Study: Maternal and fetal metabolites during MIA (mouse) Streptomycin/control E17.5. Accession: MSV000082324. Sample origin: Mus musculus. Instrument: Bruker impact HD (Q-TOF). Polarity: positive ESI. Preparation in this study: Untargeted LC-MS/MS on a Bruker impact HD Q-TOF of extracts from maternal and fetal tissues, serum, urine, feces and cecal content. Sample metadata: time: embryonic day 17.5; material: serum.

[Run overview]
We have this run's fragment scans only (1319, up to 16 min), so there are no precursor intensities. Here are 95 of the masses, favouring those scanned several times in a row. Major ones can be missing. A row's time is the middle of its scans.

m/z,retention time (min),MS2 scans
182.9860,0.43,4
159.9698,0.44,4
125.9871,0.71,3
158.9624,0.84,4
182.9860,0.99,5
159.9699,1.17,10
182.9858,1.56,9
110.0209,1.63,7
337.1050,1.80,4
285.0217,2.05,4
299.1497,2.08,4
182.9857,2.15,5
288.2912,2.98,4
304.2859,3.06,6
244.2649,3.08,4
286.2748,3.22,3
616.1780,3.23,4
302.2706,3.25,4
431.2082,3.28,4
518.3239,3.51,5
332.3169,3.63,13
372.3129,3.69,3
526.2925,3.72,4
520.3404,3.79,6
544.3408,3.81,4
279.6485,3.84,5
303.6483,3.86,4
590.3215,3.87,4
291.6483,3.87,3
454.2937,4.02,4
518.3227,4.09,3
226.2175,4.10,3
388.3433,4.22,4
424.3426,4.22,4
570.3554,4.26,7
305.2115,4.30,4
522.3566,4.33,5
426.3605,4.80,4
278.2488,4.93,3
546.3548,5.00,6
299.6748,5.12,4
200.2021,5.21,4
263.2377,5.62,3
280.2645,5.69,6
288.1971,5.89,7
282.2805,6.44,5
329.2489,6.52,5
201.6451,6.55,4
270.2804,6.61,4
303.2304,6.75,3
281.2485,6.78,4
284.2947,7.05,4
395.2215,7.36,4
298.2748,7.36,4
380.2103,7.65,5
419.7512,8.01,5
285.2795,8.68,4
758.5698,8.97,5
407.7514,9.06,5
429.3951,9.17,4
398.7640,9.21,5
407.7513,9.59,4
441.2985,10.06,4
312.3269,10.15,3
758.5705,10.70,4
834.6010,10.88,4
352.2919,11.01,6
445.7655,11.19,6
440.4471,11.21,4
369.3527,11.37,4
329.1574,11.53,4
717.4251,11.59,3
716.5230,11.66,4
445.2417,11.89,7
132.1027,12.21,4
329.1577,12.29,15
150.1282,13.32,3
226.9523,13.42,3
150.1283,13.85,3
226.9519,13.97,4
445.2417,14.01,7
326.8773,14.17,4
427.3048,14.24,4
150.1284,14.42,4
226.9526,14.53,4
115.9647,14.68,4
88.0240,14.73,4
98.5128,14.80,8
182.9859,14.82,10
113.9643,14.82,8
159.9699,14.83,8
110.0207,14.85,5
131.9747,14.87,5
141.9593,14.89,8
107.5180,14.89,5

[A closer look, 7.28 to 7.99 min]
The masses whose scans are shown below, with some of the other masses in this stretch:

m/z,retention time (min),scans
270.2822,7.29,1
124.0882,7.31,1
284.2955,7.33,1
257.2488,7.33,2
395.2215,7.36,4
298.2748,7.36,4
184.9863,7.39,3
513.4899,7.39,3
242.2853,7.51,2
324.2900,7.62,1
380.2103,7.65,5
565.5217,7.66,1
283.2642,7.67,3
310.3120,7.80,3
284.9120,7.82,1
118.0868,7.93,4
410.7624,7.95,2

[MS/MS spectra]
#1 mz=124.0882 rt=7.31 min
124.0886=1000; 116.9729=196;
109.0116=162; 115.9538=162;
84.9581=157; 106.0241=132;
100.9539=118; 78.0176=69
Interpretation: Tentative composition C6H10N3+. This scan alone may not settle the call.

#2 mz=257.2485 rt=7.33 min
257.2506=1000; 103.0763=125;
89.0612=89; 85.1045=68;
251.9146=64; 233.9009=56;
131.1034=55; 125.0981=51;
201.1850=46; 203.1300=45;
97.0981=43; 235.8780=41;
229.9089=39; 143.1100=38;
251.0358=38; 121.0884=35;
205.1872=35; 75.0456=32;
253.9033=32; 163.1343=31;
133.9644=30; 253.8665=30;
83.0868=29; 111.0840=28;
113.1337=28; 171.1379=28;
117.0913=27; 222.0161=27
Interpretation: Mass differences fit C4H8 to 201.1850. Formula: undetermined. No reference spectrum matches.

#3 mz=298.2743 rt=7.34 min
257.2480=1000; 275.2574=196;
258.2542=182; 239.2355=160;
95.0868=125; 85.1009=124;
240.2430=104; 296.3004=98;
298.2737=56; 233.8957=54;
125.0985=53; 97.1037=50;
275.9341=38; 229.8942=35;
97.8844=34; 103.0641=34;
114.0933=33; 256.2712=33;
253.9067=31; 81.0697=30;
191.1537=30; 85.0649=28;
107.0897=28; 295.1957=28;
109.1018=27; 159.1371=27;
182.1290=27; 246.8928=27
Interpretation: Ion formula C18H36NO2+; adduct and structure open. Estimated probability 0.95.
Peak formulas, by exact mass:
  298.2737 C18H36NO2+ precursor
  257.2480 C16H33O2+ (loss of C2H3N)
  239.2355 C16H31O+ (loss of C2H5NO)
  95.0868 C7H11+
  85.1009 C6H13+

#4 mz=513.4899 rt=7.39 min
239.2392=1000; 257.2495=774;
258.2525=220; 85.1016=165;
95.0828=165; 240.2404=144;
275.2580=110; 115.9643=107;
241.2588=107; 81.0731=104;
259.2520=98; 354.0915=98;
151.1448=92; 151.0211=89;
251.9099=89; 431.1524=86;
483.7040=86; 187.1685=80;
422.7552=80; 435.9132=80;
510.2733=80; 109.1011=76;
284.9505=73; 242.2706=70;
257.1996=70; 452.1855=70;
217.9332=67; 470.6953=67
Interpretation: Tentative composition C32H65O4+. Estimated probability 0.83.
Peak formulas, by exact mass:
  275.2580 C16H35O3+
  257.2495 C16H33O2+
  239.2392 C16H31O+
  187.1685 C11H23O2+
  109.1011 C8H13+
  85.1016 C6H13+

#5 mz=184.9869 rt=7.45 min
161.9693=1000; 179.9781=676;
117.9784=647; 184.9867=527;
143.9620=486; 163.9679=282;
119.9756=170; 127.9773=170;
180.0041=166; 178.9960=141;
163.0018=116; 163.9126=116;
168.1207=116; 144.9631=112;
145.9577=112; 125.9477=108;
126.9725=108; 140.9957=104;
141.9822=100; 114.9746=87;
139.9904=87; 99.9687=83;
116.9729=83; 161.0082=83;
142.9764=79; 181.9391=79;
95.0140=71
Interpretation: Likely inorganic or metal-containing ion. Estimated probability 0.80.

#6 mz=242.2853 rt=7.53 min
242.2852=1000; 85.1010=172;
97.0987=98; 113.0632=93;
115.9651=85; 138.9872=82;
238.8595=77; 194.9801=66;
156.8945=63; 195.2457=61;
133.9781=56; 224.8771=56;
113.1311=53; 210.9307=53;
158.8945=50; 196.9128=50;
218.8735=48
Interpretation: Ion formula C16H36N+; adduct and structure open.

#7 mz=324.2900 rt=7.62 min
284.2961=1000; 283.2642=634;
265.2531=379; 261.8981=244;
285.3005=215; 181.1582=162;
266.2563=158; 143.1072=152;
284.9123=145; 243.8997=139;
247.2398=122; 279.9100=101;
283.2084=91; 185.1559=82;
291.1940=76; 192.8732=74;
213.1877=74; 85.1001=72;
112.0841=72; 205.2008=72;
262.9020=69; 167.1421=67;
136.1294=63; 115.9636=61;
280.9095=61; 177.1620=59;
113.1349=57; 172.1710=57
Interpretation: Tentative composition C20H38NO2+. Estimated probability 0.83.
Peak formulas, by exact mass:
  283.2642 C18H35O2+ (loss of C2H3N)
  265.2531 C18H33O+ (loss of C2H5NO)
  181.1582 C12H21O+
  172.1710 C10H22NO+
  167.1421 C11H19O+
  143.1072 C8H15O2+
  85.1001 C6H13+

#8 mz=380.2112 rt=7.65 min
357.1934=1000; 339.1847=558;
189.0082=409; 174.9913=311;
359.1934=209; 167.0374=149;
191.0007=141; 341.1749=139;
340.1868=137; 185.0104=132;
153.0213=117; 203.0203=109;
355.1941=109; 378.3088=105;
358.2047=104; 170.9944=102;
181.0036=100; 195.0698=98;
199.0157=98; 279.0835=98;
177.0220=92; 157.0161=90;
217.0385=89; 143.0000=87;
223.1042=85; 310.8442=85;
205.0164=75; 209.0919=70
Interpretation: Likely metal adduct ion. Estimated probability 0.67.

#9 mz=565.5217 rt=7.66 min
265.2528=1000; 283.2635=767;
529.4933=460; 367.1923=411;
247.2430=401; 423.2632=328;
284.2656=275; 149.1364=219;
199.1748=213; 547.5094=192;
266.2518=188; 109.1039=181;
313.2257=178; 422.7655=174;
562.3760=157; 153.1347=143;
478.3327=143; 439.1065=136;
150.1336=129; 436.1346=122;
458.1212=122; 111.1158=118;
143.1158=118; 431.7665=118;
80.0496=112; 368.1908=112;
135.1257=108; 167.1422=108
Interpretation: Ion formula C36H69O4+; adduct and structure open. Much of the strong signal is not assigned to this ion.

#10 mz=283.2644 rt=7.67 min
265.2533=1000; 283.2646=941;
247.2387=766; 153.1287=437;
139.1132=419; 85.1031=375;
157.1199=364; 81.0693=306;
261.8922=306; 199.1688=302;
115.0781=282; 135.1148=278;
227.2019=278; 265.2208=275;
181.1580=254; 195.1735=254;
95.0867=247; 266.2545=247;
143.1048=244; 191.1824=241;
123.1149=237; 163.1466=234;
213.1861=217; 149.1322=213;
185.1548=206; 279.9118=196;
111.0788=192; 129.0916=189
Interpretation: Ion formula C18H35O2+; adduct and structure open. This scan alone may not settle the call. Much of the strong signal is not assigned to this ion.

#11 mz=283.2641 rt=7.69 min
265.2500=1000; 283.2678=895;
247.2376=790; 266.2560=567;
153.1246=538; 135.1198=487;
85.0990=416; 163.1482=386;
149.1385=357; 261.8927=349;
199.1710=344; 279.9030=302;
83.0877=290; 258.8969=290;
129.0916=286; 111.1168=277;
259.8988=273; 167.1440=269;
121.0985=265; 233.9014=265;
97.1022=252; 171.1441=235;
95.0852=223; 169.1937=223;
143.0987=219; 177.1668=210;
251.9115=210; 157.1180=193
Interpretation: Formula: undetermined. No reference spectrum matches.

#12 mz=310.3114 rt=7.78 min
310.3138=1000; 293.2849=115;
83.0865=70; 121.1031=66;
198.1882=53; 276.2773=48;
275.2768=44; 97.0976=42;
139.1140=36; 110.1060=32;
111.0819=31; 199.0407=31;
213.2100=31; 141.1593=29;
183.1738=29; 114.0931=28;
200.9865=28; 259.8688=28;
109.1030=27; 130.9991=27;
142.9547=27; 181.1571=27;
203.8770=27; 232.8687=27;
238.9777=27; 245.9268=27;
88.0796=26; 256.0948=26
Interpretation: A weak lead: FA 20:1 amide, C20H39NO, [M+H]+.

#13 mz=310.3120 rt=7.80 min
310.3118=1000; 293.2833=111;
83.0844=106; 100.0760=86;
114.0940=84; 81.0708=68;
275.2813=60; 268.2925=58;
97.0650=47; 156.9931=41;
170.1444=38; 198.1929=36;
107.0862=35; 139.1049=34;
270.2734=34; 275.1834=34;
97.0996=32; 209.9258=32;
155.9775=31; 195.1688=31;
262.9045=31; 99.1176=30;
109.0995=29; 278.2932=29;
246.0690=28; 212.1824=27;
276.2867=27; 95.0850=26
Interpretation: Tentative composition C20H40NO+.

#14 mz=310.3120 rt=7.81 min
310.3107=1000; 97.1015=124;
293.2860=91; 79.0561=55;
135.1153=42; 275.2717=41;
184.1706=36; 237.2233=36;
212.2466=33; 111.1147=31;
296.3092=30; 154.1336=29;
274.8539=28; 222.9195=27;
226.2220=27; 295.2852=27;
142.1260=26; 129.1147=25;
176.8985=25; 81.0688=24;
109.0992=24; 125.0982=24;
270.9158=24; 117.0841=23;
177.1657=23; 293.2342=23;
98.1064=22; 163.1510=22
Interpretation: Likely the lipid FA 20:1 amide (C20H39NO, [M+H]+).

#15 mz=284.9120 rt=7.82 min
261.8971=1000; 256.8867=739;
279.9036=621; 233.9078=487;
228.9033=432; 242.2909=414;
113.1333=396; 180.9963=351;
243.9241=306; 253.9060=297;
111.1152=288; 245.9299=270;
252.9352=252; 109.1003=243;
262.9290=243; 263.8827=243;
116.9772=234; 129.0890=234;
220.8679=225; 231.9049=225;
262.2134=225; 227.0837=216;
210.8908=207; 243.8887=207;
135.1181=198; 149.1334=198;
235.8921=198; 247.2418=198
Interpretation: Formula: undetermined. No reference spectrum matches.

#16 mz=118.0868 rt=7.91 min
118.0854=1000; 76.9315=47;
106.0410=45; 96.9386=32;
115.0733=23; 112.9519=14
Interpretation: Tentative composition C5H12NO2+.

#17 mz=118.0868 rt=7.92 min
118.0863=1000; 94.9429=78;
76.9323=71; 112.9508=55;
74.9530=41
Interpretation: Tentative composition C5H12NO2+. This scan alone may not settle the call.

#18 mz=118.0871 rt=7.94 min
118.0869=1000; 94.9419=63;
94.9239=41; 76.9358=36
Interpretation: Tentative composition C5H12NO2+.

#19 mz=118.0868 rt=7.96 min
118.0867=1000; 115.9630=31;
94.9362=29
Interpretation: Tentative composition C5H12NO2+. This scan alone may not settle the call.

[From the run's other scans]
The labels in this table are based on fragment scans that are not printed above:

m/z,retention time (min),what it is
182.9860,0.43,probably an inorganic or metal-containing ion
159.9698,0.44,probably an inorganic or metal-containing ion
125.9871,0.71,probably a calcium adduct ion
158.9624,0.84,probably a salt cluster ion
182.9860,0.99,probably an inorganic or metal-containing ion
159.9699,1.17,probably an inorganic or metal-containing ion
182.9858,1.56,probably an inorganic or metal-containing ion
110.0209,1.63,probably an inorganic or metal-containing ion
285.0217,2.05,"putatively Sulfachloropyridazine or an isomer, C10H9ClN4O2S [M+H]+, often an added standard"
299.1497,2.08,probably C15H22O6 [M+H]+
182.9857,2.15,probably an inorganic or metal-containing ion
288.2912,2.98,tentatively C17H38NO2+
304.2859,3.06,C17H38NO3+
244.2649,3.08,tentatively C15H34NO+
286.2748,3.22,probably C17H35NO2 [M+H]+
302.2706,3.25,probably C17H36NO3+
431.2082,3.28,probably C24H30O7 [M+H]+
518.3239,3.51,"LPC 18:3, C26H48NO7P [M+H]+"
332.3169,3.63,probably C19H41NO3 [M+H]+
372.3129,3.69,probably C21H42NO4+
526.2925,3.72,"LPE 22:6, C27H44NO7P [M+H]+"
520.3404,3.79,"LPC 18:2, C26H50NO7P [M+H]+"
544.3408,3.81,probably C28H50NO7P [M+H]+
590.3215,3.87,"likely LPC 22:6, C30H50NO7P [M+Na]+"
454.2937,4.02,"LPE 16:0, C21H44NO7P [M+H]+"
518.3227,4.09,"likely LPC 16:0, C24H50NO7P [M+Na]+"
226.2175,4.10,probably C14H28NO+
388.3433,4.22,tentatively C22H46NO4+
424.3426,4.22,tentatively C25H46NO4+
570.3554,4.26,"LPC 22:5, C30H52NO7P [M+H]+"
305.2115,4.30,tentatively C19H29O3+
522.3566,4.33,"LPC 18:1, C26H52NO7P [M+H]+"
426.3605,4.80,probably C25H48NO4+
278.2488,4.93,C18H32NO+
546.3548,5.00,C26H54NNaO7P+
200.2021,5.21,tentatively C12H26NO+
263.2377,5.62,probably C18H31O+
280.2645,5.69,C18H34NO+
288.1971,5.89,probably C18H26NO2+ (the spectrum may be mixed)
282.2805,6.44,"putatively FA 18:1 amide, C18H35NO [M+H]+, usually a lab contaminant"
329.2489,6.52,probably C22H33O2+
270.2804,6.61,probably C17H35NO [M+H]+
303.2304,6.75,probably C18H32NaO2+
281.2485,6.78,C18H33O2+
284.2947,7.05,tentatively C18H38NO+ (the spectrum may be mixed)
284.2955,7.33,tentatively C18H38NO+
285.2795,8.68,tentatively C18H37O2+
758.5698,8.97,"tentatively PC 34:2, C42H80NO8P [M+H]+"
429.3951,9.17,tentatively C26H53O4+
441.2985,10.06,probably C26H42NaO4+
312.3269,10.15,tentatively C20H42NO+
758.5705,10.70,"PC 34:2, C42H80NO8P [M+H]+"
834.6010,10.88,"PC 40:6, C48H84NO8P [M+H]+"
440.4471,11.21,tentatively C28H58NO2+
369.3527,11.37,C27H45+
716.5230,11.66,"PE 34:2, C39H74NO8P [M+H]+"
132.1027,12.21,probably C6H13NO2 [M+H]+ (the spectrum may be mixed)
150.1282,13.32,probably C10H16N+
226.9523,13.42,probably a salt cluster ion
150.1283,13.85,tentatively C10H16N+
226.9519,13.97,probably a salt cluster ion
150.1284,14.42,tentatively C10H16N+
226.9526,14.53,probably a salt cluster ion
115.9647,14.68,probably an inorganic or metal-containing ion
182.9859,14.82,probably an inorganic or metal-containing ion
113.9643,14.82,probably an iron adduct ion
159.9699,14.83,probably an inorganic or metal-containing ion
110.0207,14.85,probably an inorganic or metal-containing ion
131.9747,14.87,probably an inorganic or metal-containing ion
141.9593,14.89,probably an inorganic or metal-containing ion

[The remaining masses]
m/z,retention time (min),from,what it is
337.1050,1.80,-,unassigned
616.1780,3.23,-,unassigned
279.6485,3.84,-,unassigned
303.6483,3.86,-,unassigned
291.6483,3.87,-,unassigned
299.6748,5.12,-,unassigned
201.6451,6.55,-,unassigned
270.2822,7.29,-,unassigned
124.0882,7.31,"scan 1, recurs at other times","tentatively C6H10N3+ (perhaps background, or a peak's tail)"
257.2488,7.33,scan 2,unassigned
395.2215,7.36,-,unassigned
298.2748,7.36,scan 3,C18H36NO2+
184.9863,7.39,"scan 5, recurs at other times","probably an inorganic or metal-containing ion (perhaps background, or a peak's tail)"
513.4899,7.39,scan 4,tentatively C32H65O4+
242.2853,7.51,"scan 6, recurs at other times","probably C16H36N+ (perhaps background, or a peak's tail)"
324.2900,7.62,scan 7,tentatively C20H38NO2+
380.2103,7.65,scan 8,probably a metal adduct ion
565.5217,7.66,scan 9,probably C36H69O4+ (the spectrum may be mixed)
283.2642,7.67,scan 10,probably C18H35O2+ (the spectrum may be mixed)
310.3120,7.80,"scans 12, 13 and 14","likely FA 20:1 amide, C20H39NO [M+H]+, usually a lab contaminant"
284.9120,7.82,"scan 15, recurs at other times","unassigned (perhaps background, or a peak's tail)"
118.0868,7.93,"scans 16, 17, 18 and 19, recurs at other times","tentatively C5H12NO2+ (perhaps background, or a peak's tail)"
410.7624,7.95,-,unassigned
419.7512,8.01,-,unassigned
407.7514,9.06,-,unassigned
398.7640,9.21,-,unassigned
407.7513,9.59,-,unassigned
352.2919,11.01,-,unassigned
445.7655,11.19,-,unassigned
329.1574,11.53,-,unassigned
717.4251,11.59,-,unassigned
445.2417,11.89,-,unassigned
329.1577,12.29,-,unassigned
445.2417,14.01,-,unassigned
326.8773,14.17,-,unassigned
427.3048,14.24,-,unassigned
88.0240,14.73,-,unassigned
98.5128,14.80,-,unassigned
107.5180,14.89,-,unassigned